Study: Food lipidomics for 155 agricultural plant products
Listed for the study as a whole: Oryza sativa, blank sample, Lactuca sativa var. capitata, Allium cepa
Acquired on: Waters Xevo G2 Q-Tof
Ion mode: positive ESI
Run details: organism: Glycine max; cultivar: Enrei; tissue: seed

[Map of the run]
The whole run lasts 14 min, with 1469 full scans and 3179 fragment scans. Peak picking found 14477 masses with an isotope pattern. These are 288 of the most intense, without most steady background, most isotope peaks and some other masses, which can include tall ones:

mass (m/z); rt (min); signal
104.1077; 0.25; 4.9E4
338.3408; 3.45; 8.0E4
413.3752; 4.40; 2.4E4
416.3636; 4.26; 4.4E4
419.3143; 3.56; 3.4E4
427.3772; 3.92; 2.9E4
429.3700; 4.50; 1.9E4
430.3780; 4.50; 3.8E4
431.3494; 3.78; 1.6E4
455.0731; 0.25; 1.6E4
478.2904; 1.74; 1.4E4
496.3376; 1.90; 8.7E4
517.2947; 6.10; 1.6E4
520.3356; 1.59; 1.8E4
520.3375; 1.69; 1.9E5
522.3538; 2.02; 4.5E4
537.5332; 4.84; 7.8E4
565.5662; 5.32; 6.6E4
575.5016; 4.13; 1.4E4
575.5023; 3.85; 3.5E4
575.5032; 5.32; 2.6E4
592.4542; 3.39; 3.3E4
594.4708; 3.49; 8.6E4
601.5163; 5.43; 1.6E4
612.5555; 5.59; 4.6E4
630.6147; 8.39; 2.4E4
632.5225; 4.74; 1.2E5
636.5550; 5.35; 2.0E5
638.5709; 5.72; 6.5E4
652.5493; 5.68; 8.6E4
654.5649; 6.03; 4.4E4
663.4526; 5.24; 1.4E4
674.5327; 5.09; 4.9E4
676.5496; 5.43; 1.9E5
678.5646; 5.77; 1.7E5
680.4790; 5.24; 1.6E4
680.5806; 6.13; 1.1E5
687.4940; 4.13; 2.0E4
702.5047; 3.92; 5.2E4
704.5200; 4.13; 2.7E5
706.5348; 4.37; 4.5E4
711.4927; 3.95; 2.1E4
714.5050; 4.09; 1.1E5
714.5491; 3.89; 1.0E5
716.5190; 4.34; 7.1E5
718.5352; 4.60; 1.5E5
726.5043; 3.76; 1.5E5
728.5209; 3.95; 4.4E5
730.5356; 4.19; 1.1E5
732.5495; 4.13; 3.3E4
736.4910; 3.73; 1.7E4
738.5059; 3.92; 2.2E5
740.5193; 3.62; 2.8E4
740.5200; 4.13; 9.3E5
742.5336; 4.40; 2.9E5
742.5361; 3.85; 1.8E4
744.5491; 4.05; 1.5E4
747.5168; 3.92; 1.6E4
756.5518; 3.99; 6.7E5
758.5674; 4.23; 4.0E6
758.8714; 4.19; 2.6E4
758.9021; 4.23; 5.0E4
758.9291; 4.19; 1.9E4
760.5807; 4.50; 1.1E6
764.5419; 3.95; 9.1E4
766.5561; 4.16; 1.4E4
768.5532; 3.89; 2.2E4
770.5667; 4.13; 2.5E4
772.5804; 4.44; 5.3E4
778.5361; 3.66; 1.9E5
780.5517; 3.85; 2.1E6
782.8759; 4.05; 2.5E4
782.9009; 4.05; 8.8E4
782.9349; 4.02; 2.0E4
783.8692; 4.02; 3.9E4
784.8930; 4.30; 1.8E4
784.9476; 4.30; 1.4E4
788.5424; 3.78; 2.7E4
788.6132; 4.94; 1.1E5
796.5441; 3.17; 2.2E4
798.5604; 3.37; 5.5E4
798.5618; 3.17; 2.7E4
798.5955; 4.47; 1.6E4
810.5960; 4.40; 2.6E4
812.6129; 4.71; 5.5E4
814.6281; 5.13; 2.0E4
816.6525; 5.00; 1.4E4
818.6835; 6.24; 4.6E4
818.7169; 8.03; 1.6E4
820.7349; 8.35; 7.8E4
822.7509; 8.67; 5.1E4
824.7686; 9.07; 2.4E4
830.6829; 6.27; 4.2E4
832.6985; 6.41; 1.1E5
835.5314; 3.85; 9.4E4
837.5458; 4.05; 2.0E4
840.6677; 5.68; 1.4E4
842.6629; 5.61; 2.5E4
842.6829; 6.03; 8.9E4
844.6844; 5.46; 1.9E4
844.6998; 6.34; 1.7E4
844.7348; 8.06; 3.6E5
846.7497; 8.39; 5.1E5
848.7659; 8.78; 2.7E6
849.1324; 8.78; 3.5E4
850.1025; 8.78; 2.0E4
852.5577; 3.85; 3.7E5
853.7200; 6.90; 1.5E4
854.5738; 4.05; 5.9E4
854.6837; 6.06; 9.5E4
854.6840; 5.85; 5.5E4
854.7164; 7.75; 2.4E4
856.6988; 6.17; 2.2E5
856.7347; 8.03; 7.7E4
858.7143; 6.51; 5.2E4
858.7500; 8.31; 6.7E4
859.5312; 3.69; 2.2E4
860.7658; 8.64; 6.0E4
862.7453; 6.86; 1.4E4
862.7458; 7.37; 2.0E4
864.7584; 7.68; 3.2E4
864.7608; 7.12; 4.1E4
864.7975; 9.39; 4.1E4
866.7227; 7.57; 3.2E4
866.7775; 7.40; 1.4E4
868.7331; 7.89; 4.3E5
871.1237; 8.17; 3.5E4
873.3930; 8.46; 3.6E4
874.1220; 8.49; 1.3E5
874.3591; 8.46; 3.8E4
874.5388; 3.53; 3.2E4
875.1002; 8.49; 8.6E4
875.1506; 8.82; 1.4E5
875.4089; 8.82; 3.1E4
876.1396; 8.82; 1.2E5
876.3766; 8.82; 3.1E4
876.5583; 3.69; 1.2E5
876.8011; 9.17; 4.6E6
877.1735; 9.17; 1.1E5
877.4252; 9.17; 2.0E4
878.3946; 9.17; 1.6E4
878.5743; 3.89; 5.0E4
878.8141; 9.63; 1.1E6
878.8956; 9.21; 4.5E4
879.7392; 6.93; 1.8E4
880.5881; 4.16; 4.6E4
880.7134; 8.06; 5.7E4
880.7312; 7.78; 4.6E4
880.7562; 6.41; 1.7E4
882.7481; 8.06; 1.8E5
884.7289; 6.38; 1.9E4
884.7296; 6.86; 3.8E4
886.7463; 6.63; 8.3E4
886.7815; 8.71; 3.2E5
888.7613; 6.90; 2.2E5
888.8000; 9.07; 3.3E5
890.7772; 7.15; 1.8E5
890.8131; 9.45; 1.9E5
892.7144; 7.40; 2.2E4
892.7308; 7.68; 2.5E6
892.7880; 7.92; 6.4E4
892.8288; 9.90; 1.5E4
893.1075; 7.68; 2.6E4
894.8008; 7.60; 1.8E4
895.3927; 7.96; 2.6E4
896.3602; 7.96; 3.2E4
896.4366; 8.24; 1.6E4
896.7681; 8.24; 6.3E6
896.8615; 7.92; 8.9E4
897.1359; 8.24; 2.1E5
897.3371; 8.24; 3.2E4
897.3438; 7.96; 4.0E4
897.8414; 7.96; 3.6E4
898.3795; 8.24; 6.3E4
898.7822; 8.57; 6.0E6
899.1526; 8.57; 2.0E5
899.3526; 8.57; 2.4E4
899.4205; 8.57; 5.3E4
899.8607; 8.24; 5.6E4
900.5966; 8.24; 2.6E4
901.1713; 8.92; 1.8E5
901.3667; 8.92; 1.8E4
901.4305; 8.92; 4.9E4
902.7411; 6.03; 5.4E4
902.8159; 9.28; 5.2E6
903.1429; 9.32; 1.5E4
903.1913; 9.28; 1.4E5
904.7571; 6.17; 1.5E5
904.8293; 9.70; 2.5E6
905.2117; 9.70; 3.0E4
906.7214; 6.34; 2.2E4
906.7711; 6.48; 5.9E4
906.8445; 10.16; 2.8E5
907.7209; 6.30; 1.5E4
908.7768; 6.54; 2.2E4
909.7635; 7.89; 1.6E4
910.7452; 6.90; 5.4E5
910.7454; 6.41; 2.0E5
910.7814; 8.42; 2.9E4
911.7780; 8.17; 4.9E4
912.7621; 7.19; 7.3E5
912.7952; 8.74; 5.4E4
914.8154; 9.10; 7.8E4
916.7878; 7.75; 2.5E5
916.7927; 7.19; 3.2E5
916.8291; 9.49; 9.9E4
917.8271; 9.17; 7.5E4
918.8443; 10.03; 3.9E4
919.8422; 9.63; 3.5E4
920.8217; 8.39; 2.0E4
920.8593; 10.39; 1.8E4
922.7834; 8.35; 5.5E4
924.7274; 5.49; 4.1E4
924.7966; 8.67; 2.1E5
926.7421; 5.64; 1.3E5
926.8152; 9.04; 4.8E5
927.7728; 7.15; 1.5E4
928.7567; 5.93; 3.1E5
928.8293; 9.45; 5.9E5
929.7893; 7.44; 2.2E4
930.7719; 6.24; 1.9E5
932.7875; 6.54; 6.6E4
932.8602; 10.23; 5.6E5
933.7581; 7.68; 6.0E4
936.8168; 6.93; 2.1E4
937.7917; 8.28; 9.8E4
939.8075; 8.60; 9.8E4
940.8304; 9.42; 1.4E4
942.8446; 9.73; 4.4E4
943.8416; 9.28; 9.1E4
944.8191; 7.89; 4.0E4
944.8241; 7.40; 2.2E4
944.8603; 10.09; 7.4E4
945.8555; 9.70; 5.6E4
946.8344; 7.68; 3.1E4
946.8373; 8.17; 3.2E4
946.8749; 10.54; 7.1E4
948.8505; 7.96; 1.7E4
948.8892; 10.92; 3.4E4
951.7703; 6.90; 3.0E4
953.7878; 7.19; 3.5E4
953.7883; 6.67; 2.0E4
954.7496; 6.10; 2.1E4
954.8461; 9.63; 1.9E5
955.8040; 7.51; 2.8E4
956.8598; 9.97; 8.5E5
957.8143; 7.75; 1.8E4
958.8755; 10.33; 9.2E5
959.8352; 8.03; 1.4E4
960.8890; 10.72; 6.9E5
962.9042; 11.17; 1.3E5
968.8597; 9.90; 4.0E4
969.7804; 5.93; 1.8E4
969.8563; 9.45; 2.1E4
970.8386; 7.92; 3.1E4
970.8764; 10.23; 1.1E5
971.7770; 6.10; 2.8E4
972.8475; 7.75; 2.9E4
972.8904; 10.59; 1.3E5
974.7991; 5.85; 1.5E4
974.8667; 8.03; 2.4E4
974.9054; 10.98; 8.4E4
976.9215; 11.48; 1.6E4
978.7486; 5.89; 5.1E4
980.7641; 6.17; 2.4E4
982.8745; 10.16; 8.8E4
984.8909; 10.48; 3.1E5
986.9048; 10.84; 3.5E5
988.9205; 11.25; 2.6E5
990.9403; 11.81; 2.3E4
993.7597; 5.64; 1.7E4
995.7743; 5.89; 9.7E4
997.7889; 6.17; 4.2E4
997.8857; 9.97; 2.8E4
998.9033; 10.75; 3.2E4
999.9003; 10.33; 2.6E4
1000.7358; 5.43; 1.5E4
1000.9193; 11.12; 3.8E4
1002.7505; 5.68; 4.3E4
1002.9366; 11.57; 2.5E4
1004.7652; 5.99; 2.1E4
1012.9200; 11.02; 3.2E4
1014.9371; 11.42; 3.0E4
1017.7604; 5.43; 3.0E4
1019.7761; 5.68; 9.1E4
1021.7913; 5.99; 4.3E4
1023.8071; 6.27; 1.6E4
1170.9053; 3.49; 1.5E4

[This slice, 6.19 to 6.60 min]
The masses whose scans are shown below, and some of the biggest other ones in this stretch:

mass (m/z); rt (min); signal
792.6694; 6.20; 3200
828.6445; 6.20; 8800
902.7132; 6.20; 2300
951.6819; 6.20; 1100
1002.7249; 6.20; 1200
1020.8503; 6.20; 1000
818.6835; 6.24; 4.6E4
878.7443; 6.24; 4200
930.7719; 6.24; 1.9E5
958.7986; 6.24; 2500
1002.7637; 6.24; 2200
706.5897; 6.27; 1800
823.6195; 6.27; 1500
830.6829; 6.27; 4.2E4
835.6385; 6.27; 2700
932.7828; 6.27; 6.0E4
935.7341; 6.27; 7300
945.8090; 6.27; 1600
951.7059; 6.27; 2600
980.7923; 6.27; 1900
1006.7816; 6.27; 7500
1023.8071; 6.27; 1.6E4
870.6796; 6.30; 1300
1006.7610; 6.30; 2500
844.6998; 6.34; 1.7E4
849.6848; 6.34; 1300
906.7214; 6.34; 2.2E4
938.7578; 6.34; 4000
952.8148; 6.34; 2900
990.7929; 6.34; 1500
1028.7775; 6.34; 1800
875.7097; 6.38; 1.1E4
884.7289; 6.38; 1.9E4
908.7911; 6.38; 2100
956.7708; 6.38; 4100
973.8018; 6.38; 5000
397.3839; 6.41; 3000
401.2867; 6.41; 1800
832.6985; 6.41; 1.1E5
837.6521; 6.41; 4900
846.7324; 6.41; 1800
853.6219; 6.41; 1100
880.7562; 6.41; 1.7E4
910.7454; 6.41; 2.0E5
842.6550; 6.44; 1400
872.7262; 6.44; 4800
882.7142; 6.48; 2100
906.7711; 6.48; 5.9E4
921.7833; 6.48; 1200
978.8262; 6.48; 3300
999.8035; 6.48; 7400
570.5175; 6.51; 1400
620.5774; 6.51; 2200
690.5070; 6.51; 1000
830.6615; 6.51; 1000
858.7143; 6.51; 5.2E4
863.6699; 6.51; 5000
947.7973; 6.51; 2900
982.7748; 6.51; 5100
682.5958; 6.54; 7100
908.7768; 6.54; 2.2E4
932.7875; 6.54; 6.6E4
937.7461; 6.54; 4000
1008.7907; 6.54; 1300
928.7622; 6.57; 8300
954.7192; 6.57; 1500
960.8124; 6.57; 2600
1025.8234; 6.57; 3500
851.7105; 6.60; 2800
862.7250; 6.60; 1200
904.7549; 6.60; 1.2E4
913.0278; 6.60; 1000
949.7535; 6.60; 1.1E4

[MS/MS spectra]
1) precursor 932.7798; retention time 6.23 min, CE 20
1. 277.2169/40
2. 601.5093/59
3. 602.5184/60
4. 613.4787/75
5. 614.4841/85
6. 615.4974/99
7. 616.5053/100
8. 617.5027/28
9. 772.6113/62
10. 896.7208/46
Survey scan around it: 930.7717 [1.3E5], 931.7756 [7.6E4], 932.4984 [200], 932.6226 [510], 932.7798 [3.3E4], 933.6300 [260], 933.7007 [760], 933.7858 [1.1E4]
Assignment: Best ion formula, uncertain: C57H104NO8+. Estimated probability 0.87. Likely class: Glycerolipids. What was isolated is the M+2 isotope of that ion.

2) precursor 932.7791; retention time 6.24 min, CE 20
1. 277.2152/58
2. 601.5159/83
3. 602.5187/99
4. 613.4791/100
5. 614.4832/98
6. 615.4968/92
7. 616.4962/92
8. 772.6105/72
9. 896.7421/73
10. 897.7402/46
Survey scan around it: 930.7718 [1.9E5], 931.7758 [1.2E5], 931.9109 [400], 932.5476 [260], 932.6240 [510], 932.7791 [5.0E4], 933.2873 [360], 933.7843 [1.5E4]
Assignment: Ion formula C57H104NO8+; adduct and structure open. What was isolated is the M+2 isotope of that ion. Estimated probability 0.95.

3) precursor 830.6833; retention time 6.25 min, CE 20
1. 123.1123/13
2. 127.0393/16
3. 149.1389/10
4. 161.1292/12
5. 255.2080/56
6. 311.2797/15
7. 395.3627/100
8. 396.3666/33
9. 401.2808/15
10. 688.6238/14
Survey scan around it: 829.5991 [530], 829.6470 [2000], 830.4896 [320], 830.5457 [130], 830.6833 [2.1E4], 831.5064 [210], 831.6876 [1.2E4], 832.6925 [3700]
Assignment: Ion formula C51H92NO7+; adduct and structure open. A better scan would help confirm this. Much of the strong signal is not assigned to this ion.

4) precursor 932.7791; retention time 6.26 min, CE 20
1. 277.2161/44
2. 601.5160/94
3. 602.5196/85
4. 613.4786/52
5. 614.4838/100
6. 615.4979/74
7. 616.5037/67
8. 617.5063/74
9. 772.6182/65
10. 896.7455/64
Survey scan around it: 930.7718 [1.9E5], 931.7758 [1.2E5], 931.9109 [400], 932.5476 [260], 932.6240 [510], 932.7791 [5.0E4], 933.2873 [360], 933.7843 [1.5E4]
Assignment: Best ion formula, uncertain: C57H104NO8+. What was isolated is the M+2 isotope of that ion. Estimated probability 0.86.

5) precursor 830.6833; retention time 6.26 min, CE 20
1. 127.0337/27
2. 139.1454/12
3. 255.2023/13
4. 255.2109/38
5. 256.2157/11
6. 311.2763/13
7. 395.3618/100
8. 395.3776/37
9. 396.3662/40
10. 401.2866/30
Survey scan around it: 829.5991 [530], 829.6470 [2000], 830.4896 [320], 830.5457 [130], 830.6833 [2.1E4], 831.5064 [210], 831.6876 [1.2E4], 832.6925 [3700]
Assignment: Ion formula C51H92NO7+; adduct and structure open. A better scan would help confirm this.

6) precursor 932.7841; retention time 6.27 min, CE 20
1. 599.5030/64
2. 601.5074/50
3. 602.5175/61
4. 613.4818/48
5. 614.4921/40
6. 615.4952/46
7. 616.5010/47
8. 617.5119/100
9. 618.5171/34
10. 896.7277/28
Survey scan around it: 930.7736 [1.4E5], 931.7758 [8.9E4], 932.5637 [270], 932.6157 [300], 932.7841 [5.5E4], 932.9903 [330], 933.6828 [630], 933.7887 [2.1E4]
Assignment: Ion formula C57H106NO8+; adduct and structure open. A better scan would help confirm this. Estimated probability 0.91.
Fragment ions:
  599.5030 C39H67O4+
  602.5175 C38H68NO4+
  614.4921 C39H66O5+•
  615.4952 C39H67O5+
  617.5119 C39H69O5+

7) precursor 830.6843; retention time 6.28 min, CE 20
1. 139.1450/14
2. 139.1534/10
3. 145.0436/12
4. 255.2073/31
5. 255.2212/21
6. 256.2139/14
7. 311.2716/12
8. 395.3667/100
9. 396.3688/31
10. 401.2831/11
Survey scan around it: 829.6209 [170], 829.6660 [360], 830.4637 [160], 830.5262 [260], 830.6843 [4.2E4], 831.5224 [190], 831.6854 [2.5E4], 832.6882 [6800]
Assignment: [M+NH4]+ of C51H88O7; a weak lead is CCCCCCCCCCCCCCCCC(=O)OCC1OC(OC2CCC3(C)C(=CCC4C3CCC3(C)C(C(C)C=CC(C)C(C)C)CCC43)C2)C(O)C(O)C1O or something close to it.

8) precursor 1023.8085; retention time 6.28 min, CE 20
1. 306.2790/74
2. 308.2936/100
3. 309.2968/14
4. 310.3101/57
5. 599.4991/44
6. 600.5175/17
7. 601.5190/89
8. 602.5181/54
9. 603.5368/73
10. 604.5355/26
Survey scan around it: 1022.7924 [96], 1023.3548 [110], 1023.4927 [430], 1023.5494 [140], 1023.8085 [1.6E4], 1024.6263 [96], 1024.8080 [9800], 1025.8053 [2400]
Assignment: [M+NH4]+ of C59H108NO9P; a weak lead is CCCCC=CCCCCCCCC(=O)OC(COC(=O)CCCCCCCCCCCC=CCC=CCCCCC)COP(=O)(O)OCCNC(=O)CCCCCCCC=CCCCCCCCC or something close to it. Estimated probability 0.51.
Fragment ions:
  306.2790 C20H36NO+
  308.2936 C20H38NO+
  310.3101 C20H40NO+
  600.5175 C35H70NO6+

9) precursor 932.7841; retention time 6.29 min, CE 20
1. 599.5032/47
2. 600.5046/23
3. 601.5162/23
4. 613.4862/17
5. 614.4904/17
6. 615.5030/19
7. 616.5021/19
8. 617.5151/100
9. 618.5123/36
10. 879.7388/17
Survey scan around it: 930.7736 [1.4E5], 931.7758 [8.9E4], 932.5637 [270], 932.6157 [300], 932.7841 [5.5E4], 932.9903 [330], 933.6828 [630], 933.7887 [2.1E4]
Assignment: Ion formula C57H106NO8+; adduct and structure open. Estimated probability 0.93. Likely class: Glycerolipids.
Fragment ions:
  599.5032 C39H67O4+
  601.5162 C39H69O4+
  614.4904 C39H66O5+•
  617.5151 C39H69O5+
  618.5123 C38H68NO5+
  879.7388 C57H99O6+

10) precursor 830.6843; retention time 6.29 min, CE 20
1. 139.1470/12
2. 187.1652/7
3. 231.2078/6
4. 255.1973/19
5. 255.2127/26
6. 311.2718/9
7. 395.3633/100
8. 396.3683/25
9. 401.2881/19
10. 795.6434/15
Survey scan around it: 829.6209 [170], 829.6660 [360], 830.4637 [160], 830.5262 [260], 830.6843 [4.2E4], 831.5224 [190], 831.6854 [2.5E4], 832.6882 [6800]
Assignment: Ion formula C51H92NO7+; adduct and structure open. A better scan would help confirm this. Much of the strong signal is not assigned to this ion.

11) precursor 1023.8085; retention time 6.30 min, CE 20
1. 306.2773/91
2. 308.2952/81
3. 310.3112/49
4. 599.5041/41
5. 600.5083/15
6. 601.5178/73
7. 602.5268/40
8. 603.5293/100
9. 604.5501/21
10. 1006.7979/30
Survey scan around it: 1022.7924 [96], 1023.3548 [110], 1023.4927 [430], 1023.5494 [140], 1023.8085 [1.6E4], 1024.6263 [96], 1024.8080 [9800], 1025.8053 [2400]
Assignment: [M+NH4]+ of C59H108NO9P; a weak lead is CCCCC=CCCCCCCCC(=O)OC(COC(=O)CCCCCCCCCCCC=CCC=CCCCCC)COP(=O)(O)OCCNC(=O)CCCCCCCC=CCCCCCCCC or something close to it. Estimated probability 0.51.
Fragment ions:
  306.2773 C20H36NO+
  308.2952 C20H38NO+
  310.3112 C20H40NO+
  602.5268 C35H73NO4P+
  604.5501 C35H74NO6+

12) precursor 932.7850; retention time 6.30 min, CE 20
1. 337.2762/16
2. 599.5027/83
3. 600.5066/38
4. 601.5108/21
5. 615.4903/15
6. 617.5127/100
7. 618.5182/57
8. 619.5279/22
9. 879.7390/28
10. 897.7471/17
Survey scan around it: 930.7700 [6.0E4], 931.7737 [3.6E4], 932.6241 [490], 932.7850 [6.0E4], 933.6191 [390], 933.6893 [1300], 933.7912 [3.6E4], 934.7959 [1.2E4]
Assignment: Ion C57H106NO8+, likely [M+NH4]+ of C57H102O8; structure open. Estimated probability 0.91. Likely class: Glycerolipids.
Fragment ions:
  337.2762 C24H35N+•
  599.5027 C39H67O4+
  617.5127 C39H69O5+
  618.5182 C39H70O5+•
  619.5279 C39H71O5+
  879.7390 C57H99O6+

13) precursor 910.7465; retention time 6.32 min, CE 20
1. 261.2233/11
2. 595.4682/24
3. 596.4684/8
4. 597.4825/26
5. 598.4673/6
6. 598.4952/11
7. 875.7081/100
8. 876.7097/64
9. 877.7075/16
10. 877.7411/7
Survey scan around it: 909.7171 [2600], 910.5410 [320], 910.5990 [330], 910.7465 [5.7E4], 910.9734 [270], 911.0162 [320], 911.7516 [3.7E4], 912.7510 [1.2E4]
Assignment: Ion formula C57H100NO7+; adduct and structure open. Estimated probability 0.99. Likely class: Glycerolipids.
Fragment ions:
  596.4684 C38H62NO4+
  598.4673 C34H64NO7+
  598.4952 C39H66O4+•
  875.7081 C57H95O6+
  876.7097 C56H94NO6+

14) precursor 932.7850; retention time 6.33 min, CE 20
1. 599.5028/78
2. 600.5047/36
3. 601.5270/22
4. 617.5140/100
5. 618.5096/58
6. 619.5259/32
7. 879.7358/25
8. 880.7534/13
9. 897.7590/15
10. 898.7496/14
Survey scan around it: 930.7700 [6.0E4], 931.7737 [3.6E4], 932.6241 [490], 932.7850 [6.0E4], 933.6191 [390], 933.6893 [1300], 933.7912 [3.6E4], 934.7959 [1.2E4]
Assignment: Ion formula C57H106NO8+; adduct and structure open. Estimated probability 0.93.
Fragment ions:
  599.5028 C39H67O4+
  617.5140 C39H69O5+
  618.5096 C38H68NO5+
  619.5259 C39H71O5+
  880.7534 C57H100O6+•
  897.7590 C57H101O7+
  898.7496 C56H100NO7+

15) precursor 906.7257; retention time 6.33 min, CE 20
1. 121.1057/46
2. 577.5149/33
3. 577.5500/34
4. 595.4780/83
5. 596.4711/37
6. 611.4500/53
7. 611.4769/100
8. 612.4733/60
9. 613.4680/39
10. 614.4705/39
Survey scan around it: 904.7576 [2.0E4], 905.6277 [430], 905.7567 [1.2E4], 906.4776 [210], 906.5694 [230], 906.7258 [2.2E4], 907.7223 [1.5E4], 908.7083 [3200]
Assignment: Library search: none. No formula scored well.

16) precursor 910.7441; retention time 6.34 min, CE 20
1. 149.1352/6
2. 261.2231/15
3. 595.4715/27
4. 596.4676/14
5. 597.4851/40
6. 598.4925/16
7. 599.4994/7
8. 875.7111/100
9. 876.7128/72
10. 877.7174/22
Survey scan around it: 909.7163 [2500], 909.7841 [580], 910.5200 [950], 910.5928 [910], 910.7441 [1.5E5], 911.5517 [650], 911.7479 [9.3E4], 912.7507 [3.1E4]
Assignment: Ion formula C57H100NO7+; adduct and structure open. Estimated probability 0.99.
Fragment ions:
  595.4715 C39H63O4+
  596.4676 C38H62NO4+
  597.4851 C39H65O4+
  598.4925 C39H66O4+•
  875.7111 C57H95O6+
  876.7128 C56H94NO6+

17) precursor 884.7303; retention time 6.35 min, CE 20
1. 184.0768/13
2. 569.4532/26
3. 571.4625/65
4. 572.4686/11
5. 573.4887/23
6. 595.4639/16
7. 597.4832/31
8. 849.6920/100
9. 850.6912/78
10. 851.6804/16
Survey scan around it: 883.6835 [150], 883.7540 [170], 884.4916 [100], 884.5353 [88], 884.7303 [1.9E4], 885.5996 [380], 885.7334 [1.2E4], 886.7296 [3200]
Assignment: Best ion formula, uncertain: C55H98NO7+. Estimated probability 0.52.
Fragment ions:
  184.0768 C12H10NO+
  569.4532 C37H61O4+
  571.4625 C36H61NO4+•
  573.4887 C37H65O4+
  849.6920 C55H93O6+
  850.6912 C54H92NO6+

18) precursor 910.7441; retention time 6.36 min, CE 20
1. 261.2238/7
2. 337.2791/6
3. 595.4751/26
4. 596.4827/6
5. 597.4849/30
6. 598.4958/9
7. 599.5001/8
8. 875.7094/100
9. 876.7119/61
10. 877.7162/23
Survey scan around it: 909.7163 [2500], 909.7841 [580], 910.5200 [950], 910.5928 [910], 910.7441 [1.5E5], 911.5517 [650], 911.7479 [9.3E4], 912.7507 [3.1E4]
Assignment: Ion formula C57H100NO7+; adduct and structure open. Estimated probability 0.99. Likely class: Glycerolipids.
Fragment ions:
  595.4751 C39H63O4+
  597.4849 C39H65O4+
  599.5001 C39H67O4+
  875.7094 C57H95O6+
  876.7119 C56H94NO6+

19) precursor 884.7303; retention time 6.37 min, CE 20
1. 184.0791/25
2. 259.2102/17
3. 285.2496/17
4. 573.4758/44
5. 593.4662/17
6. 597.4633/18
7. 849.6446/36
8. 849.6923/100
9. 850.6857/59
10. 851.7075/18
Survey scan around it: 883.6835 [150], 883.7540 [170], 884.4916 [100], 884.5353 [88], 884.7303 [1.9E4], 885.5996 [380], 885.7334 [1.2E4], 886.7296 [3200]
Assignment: Ion formula C55H98NO7+; adduct and structure open. Estimated probability 0.96. Likely class: Glycerolipids. A better scan would help confirm this.
Fragment ions:
  593.4662 C35H63NO6+•
  597.4633 C34H63NO7+•
  849.6923 C55H93O6+

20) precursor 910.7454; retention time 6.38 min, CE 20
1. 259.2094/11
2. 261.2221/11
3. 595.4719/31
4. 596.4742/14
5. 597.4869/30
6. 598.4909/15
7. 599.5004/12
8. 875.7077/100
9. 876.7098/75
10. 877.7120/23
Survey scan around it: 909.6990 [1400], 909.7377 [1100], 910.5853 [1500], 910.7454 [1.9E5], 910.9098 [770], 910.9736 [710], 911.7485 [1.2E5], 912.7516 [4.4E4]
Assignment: Ion formula C57H100NO7+; adduct and structure open. Estimated probability 0.99.
Fragment ions:
  261.2221 C18H29O+
  595.4719 C39H63O4+
  597.4869 C39H65O4+
  599.5004 C39H67O4+
  875.7077 C57H95O6+
  876.7098 C56H94NO6+

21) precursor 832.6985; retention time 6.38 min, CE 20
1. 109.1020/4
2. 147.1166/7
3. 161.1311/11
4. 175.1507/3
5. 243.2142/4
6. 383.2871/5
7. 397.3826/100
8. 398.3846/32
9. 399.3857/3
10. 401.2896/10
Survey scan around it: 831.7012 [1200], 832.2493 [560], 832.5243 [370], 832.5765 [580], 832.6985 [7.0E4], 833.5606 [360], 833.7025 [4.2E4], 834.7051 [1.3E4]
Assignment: Level 2: Sitoindoside I | C51H90O7 | [M+NH4]+ | CCCCCCCCCCCCCCCC(=O)OCC1OC(OC2CCC3(C)C(=CCC4C3CCC3(C)C(C(C)CCC(CC)C(C)C)CCC43)C2)C(O)C(O)C1O The spectrum does not place double bonds or branches.
Fragment ions:
  109.1020 C8H13+
  147.1166 C11H15+
  397.3826 C29H49+
  401.2896 C22H41O6+

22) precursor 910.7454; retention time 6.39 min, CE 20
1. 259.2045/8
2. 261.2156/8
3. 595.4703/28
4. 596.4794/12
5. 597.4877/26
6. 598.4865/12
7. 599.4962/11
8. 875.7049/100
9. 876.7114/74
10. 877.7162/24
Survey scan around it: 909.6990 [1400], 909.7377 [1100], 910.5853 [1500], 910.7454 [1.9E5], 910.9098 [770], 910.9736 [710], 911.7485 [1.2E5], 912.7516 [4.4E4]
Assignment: Best ion formula, uncertain: C57H100NO7+. Estimated probability 0.78.
Fragment ions:
  259.2045 C18H27O+
  595.4703 C39H63O4+
  596.4794 C39H64O4+•
  597.4877 C39H65O4+
  598.4865 C38H64NO4+
  876.7114 C56H94NO6+

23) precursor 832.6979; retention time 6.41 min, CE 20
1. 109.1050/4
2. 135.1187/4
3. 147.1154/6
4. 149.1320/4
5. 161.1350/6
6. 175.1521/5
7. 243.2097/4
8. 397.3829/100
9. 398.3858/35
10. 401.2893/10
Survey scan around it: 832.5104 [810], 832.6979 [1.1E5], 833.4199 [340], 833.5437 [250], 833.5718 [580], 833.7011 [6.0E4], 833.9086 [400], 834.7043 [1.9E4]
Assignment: Neutral formula C51H90O7 ([M+NH4]+); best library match Sitoindoside I, SMILES CCCCCCCCCCCCCCCC(=O)OCC1OC(OC2CCC3(C)C(=CCC4C3CCC3(C)C(C(C)CCC(CC)C(C)C)CCC43)C2)C(O)C(O)C1O. The spectrum does not place double bonds or branches.
Fragment ions:
  149.1320 C11H17+
  243.2097 C18H27+
  397.3829 C29H49+
  401.2893 C22H41O6+

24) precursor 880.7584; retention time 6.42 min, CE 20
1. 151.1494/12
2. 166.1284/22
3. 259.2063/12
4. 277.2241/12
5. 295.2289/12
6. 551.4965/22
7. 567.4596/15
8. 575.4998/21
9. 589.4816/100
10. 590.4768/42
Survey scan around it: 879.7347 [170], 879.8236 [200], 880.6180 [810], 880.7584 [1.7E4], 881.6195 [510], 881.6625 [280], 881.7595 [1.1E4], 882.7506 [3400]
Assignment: Ion formula C53H102NO8+; adduct and structure open. A better scan would help confirm this.

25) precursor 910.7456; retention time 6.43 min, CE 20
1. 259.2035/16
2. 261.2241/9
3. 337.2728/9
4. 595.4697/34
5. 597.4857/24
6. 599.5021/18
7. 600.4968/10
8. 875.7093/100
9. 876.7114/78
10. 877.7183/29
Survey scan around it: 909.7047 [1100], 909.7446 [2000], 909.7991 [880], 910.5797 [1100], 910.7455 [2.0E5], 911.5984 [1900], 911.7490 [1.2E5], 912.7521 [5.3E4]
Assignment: Ion formula C57H100NO7+; adduct and structure open. Estimated probability 0.99. Likely class: Glycerolipids.
Fragment ions:
  337.2728 C21H37O3+
  595.4697 C39H63O4+
  597.4857 C39H65O4+
  599.5021 C39H67O4+
  600.4968 C38H66NO4+
  875.7093 C57H95O6+
  876.7114 C56H94NO6+
  877.7183 C56H95NO6+•

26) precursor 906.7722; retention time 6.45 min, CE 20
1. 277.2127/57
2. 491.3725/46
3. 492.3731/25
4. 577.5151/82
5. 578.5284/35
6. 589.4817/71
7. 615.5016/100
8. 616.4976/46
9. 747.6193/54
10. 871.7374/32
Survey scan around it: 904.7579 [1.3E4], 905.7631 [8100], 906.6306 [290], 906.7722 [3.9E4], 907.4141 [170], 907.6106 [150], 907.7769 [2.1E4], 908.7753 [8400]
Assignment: Ion formula C55H104NO8+; adduct and structure open.

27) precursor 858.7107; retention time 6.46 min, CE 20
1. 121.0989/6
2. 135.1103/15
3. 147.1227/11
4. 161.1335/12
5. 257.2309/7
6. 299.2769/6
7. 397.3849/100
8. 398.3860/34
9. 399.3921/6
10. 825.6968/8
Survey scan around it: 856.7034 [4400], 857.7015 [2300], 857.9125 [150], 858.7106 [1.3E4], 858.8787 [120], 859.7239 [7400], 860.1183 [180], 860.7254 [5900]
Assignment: [M+NH4]+ of C53H92O7; a weak lead is Sitoindoside II, CCCCCCCCC=CCCCCCCCC(=O)OCC1OC(OC2CCC3(C)C(=CCC4C3CCC3(C)C(C(C)CCC(CC)C(C)C)CCC43)C2)C(O)C(O)C1O or something close to it. A better scan would help confirm this. Estimated probability 0.52.
Fragment ions:
  161.1335 C12H17+
  397.3849 C29H49+

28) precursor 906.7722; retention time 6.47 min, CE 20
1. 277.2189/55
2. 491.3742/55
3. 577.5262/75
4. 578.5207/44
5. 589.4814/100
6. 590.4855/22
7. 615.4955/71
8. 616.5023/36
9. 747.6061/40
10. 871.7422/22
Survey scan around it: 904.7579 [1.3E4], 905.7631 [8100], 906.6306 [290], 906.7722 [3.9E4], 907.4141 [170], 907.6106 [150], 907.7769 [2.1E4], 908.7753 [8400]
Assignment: Ion formula C55H104NO8+; adduct and structure open.

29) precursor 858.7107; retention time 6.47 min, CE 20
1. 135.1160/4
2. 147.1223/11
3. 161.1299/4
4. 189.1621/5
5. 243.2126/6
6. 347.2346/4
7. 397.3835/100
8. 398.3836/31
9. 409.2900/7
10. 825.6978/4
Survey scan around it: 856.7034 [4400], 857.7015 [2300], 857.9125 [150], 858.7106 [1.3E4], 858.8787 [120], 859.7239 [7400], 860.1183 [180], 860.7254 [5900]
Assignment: [M+NH4]+ of C53H92O7; probably Sitoindoside II, CCCCCCCCC=CCCCCCCCC(=O)OCC1OC(OC2CCC3(C)C(=CCC4C3CCC3(C)C(C(C)CCC(CC)C(C)C)CCC43)C2)C(O)C(O)C1O or a near isomer. Estimated probability 0.71. Likely class: Steroids and steroid derivatives. A better scan would help confirm this.
Possible structures for C53H92O7 [M+NH4]+ (probability):
  38% Sitoindoside II, CCCCCCCCC=CCCCCCCCC(=O)OCC1OC(OC2CCC3(C)C(=CCC4C3CCC3(C)C(C(C)CCC(CC)C(C)C)CCC43)C2)C(O)C(O)C1O
  5% CCCCCCCCCC=CCCCCCCCC(=O)OCC1OC(OC2CCC3(C)C(=CCC4C3CCC3(C)C(C(C)CCC(C)C(C)C)CCC43)C2)C(O)C(O)C1O
  4% CCCCCCCCCCCCCCCCCCC(=O)OCC1OC(OC2CCC3(C)C(=CCC4C3CCC3(C)C(C(C)C=CC(C)C(C)C)CCC43)C2)C(O)C(O)C1O
  53% something else
Fragment ions:
  397.3835 C29H49+
  409.2900 C31H37+

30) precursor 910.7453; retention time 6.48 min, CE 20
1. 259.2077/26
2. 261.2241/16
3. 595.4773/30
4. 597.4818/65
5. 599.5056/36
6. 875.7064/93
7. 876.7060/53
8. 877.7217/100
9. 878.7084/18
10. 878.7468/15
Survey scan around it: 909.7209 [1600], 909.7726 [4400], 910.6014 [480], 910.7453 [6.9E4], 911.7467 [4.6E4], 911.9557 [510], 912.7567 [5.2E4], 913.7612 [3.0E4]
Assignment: Ion formula C57H100NO7+; adduct and structure open. A better scan would help confirm this.

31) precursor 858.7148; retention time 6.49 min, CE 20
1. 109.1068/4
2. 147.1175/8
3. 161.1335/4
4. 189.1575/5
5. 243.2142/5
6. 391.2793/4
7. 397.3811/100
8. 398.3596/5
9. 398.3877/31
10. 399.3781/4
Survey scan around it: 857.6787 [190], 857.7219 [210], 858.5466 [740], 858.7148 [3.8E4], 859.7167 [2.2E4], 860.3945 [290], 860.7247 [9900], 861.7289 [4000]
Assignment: [M+NH4]+ of C53H92O7; probably Sitoindoside II, CCCCCCCCC=CCCCCCCCC(=O)OCC1OC(OC2CCC3(C)C(=CCC4C3CCC3(C)C(C(C)CCC(CC)C(C)C)CCC43)C2)C(O)C(O)C1O or a near isomer. Estimated probability 0.71. Likely class: Steroids and steroid derivatives. A better scan would help confirm this.
Possible structures for C53H92O7 [M+NH4]+ (probability):
  38% Sitoindoside II, CCCCCCCCC=CCCCCCCCC(=O)OCC1OC(OC2CCC3(C)C(=CCC4C3CCC3(C)C(C(C)CCC(CC)C(C)C)CCC43)C2)C(O)C(O)C1O
  5% CCCCCCCCCC=CCCCCCCCC(=O)OCC1OC(OC2CCC3(C)C(=CCC4C3CCC3(C)C(C(C)CCC(C)C(C)C)CCC43)C2)C(O)C(O)C1O
  4% CCCCCCCCCCCCCCCCCCC(=O)OCC1OC(OC2CCC3(C)C(=CCC4C3CCC3(C)C(C(C)C=CC(C)C(C)C)CCC43)C2)C(O)C(O)C1O
  53% something else
Fragment ions:
  147.1175 C11H15+
  161.1335 C12H17+
  397.3811 C29H49+

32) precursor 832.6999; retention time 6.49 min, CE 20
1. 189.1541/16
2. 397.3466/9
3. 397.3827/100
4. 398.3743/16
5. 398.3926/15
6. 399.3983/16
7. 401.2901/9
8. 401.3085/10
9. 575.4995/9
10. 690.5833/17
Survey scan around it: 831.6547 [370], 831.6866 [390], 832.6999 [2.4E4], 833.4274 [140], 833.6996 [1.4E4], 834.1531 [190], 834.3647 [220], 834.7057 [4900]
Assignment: [M+NH4]+ of C51H90O7; probably Sitoindoside I, CCCCCCCCCCCCCCCC(=O)OCC1OC(OC2CCC3(C)C(=CCC4C3CCC3(C)C(C(C)CCC(CC)C(C)C)CCC43)C2)C(O)C(O)C1O or a near isomer. Estimated probability 0.84. Likely class: Steroids and steroid derivatives.
Possible structures for C51H90O7 [M+NH4]+ (probability):
  32% Sitoindoside I, CCCCCCCCCCCCCCCC(=O)OCC1OC(OC2CCC3(C)C(=CCC4C3CCC3(C)C(C(C)CCC(CC)C(C)C)CCC43)C2)C(O)C(O)C1O
  8% CCCCCCCCCCCCCCCC(=O)OC1C(OC2CCC3(C)C(=CCC4C3CCC3(C)C(C(C)CCC(CC)C(C)C)CCC43)C2)OC(CO)C(O)C1O
  8% CCC(CCC(C)C1CCC2C3CC=C4CC(OC5OC(COC(=O)CCCCCCCCCCCCC(C)C)C(O)C(O)C5O)CCC4(C)C3CCC12C)C(C)C
  6% CCCCCCCCCCCCCCCC(=O)OC1C(O)C(CO)OC(OC2CCC3(C)C(=CCC4C3CCC3(C)C(C(C)CCC(CC)C(C)C)CCC43)C2)C1O
  6% CCCCCCCCCCCCCCCC(=O)OC1C(CO)OC(OC2CCC3(C)C(=CCC4C3CCC3(C)C(C(C)CCC(CC)C(C)C)CCC43)C2)C(O)C1O
  40% something else
Fragment ions:
  397.3466 C28H45O+
  397.3827 C29H49+
  398.3926 C29H50+•
  399.3983 C29H51+
  401.2901 C22H41O6+
  401.3085 C29H39N+•
  690.5833 C43H78O6+•

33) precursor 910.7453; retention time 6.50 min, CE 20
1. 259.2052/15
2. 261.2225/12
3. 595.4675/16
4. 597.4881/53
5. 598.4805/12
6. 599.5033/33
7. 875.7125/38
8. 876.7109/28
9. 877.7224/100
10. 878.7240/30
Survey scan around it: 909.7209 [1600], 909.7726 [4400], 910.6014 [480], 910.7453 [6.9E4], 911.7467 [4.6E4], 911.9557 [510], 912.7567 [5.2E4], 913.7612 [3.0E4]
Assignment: Ion formula C57H100NO7+; adduct and structure open. Estimated probability 0.98. Likely class: Glycerolipids.
Fragment ions:
  259.2052 C18H27O+
  261.2225 C18H29O+
  597.4881 C39H65O4+
  599.5033 C39H67O4+
  875.7125 C57H95O6+
  876.7109 C56H94NO6+

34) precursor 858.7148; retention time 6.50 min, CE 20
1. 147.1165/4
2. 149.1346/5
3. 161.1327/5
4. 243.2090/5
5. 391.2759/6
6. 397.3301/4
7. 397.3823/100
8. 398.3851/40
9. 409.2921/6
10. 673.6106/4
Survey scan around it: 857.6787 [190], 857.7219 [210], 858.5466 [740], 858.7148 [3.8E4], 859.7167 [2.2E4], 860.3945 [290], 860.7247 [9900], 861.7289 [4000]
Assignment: [M+NH4]+ of C53H92O7; a weak lead is Sitoindoside II, CCCCCCCCC=CCCCCCCCC(=O)OCC1OC(OC2CCC3(C)C(=CCC4C3CCC3(C)C(C(C)CCC(CC)C(C)C)CCC43)C2)C(O)C(O)C1O or something close to it. Estimated probability 0.54. Likely class: Steroids and steroid derivatives.
Fragment ions:
  161.1327 C12H17+
  397.3823 C29H49+

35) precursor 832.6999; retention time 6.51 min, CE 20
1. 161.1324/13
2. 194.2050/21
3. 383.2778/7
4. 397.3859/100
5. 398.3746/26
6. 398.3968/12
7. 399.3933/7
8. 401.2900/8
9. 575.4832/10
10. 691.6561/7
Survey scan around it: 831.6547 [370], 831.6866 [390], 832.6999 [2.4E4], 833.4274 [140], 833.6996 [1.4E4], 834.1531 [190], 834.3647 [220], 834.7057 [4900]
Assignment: Ion formula C51H94NO7+; adduct and structure open. A better scan would help confirm this.

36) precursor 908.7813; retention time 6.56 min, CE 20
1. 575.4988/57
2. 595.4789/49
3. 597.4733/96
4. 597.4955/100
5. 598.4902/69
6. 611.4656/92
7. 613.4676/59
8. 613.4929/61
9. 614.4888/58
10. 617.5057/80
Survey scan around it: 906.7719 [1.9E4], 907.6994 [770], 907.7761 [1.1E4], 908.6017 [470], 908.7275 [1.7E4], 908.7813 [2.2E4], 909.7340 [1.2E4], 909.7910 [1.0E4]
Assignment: Ion formula C55H106NO8+; adduct and structure open. A better scan would help confirm this.

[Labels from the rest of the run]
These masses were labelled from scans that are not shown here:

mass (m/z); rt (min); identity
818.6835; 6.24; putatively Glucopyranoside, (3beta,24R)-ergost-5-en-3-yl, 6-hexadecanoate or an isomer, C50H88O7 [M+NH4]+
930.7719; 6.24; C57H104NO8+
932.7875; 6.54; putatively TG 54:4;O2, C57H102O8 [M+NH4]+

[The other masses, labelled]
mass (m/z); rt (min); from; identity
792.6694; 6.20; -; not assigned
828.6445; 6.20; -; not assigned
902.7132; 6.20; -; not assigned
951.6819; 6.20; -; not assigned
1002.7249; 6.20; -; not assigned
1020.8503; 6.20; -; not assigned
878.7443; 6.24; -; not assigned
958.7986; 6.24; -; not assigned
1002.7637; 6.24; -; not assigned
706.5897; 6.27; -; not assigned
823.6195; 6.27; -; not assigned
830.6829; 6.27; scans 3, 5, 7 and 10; tentatively CCCCCCCCCCCCCCCCC(=O)OCC1OC(OC2CCC3(C)C(=CCC4C3CCC3(C)C(C(C)C=CC(C)C(C)C)CCC43)C2)C(O)C(O)C1O or an isomer, C51H88O7 [M+NH4]+
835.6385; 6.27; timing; probably [M+Na]+ of the molecule that gives 830.6829 (C51H88O7)
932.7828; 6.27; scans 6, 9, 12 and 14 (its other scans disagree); probably C57H102O8 [M+NH4]+
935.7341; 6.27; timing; probably [M+Na]+ of the molecule that gives 930.7719 (C57H100O8)
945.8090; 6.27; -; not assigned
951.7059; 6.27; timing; probably [M+K]+ of the molecule that gives 930.7719 (C57H100O8)
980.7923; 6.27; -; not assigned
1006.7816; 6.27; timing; probably [M+H]+ of the molecule that gives 1023.8071 (C59H108NO9P)
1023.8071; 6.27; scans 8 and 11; tentatively CCCCC=CCCCCCCCC(=O)OC(COC(=O)CCCCCCCCCCCC=CCC=CCCCCC)COP(=O)(O)OCCNC(=O)CCCCCCCC=CCCCCCCCC or an isomer, C59H108NO9P [M+NH4]+
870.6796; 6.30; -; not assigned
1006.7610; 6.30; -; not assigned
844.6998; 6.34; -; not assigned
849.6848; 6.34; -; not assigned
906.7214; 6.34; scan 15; not assigned
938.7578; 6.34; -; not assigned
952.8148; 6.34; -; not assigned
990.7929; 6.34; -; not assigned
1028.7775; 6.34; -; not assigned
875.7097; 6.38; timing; probably an in-source fragment of the molecule that gives 910.7454 (C57H100NO7+)
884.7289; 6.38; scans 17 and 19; tentatively C55H98NO7+
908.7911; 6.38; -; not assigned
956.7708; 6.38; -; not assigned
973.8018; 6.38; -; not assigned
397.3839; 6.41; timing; probably an in-source fragment of the molecule that gives 832.6985 (putatively Sitoindoside I or an isomer)
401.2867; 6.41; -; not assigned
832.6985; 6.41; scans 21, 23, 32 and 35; putatively Sitoindoside I or an isomer, C51H90O7 [M+NH4]+
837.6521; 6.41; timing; probably [M+Na]+ of the molecule that gives 832.6985 (putatively Sitoindoside I or an isomer)
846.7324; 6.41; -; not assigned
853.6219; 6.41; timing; probably [M+K]+ of the molecule that gives 832.6985 (putatively Sitoindoside I or an isomer)
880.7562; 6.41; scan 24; probably C53H102NO8+
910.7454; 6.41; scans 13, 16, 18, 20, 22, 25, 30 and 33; C57H100NO7+
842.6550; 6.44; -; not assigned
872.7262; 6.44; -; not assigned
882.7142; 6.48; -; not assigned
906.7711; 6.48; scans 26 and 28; probably C55H104NO8+
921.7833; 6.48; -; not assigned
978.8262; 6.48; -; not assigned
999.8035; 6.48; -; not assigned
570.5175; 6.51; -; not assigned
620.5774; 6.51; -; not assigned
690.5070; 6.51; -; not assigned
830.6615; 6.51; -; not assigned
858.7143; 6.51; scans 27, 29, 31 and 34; likely Sitoindoside II or an isomer, C53H92O7 [M+NH4]+
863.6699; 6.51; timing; probably [M+Na]+ of the molecule that gives 858.7143 (likely Sitoindoside II or an isomer)
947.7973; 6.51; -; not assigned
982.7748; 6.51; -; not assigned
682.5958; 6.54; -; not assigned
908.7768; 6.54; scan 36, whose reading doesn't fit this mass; not assigned
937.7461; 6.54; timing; probably [M+Na]+ of the molecule that gives 932.7875 (putatively TG 54:4;O2)
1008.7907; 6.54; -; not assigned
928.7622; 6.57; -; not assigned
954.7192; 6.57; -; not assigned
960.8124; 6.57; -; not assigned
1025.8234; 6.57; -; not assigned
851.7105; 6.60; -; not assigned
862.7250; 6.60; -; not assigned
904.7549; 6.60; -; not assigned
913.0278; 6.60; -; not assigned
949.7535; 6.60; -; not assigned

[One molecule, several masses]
- At 6.24 min, 3 masses probably come from one molecule, C57H100O8: 930.7719 [M+NH4]+, 935.7341 [M+Na]+ and 951.7059 [M+K]+.
- At 6.27 min, 2 masses probably come from one molecule, tentatively CCCCCCCCCCCCCCCCC(=O)OCC1OC(OC2CCC3(C)C(=CCC4C3CCC3(C)C(C(C)C=CC(C)C(C)C)CCC43)C2)C(O)C(O)C1O or an isomer (C51H88O7): 830.6829 [M+NH4]+ and 835.6385 [M+Na]+.
- At 6.27 min, 2 masses probably come from one molecule, tentatively CCCCC=CCCCCCCCC(=O)OC(COC(=O)CCCCCCCCCCCC=CCC=CCCCCC)COP(=O)(O)OCCNC(=O)CCCCCCCC=CCCCCCCCC or an isomer (C59H108NO9P): 1023.8071 [M+NH4]+ and 1006.7816 [M+H]+.
- At 6.41 min, 4 masses probably come from one molecule, putatively Sitoindoside I or an isomer (C51H90O7): 832.6985 [M+NH4]+, 837.6521 [M+Na]+, 853.6219 [M+K]+ and 397.3839 fragment.
- At 6.51 min, 2 masses probably come from one molecule, likely Sitoindoside II or an isomer (C53H92O7): 858.7143 [M+NH4]+ and 863.6699 [M+Na]+.
- At 6.54 min, 2 masses probably come from one molecule, putatively TG 54:4;O2 (C57H102O8): 932.7875 [M+NH4]+ and 937.7461 [M+Na]+.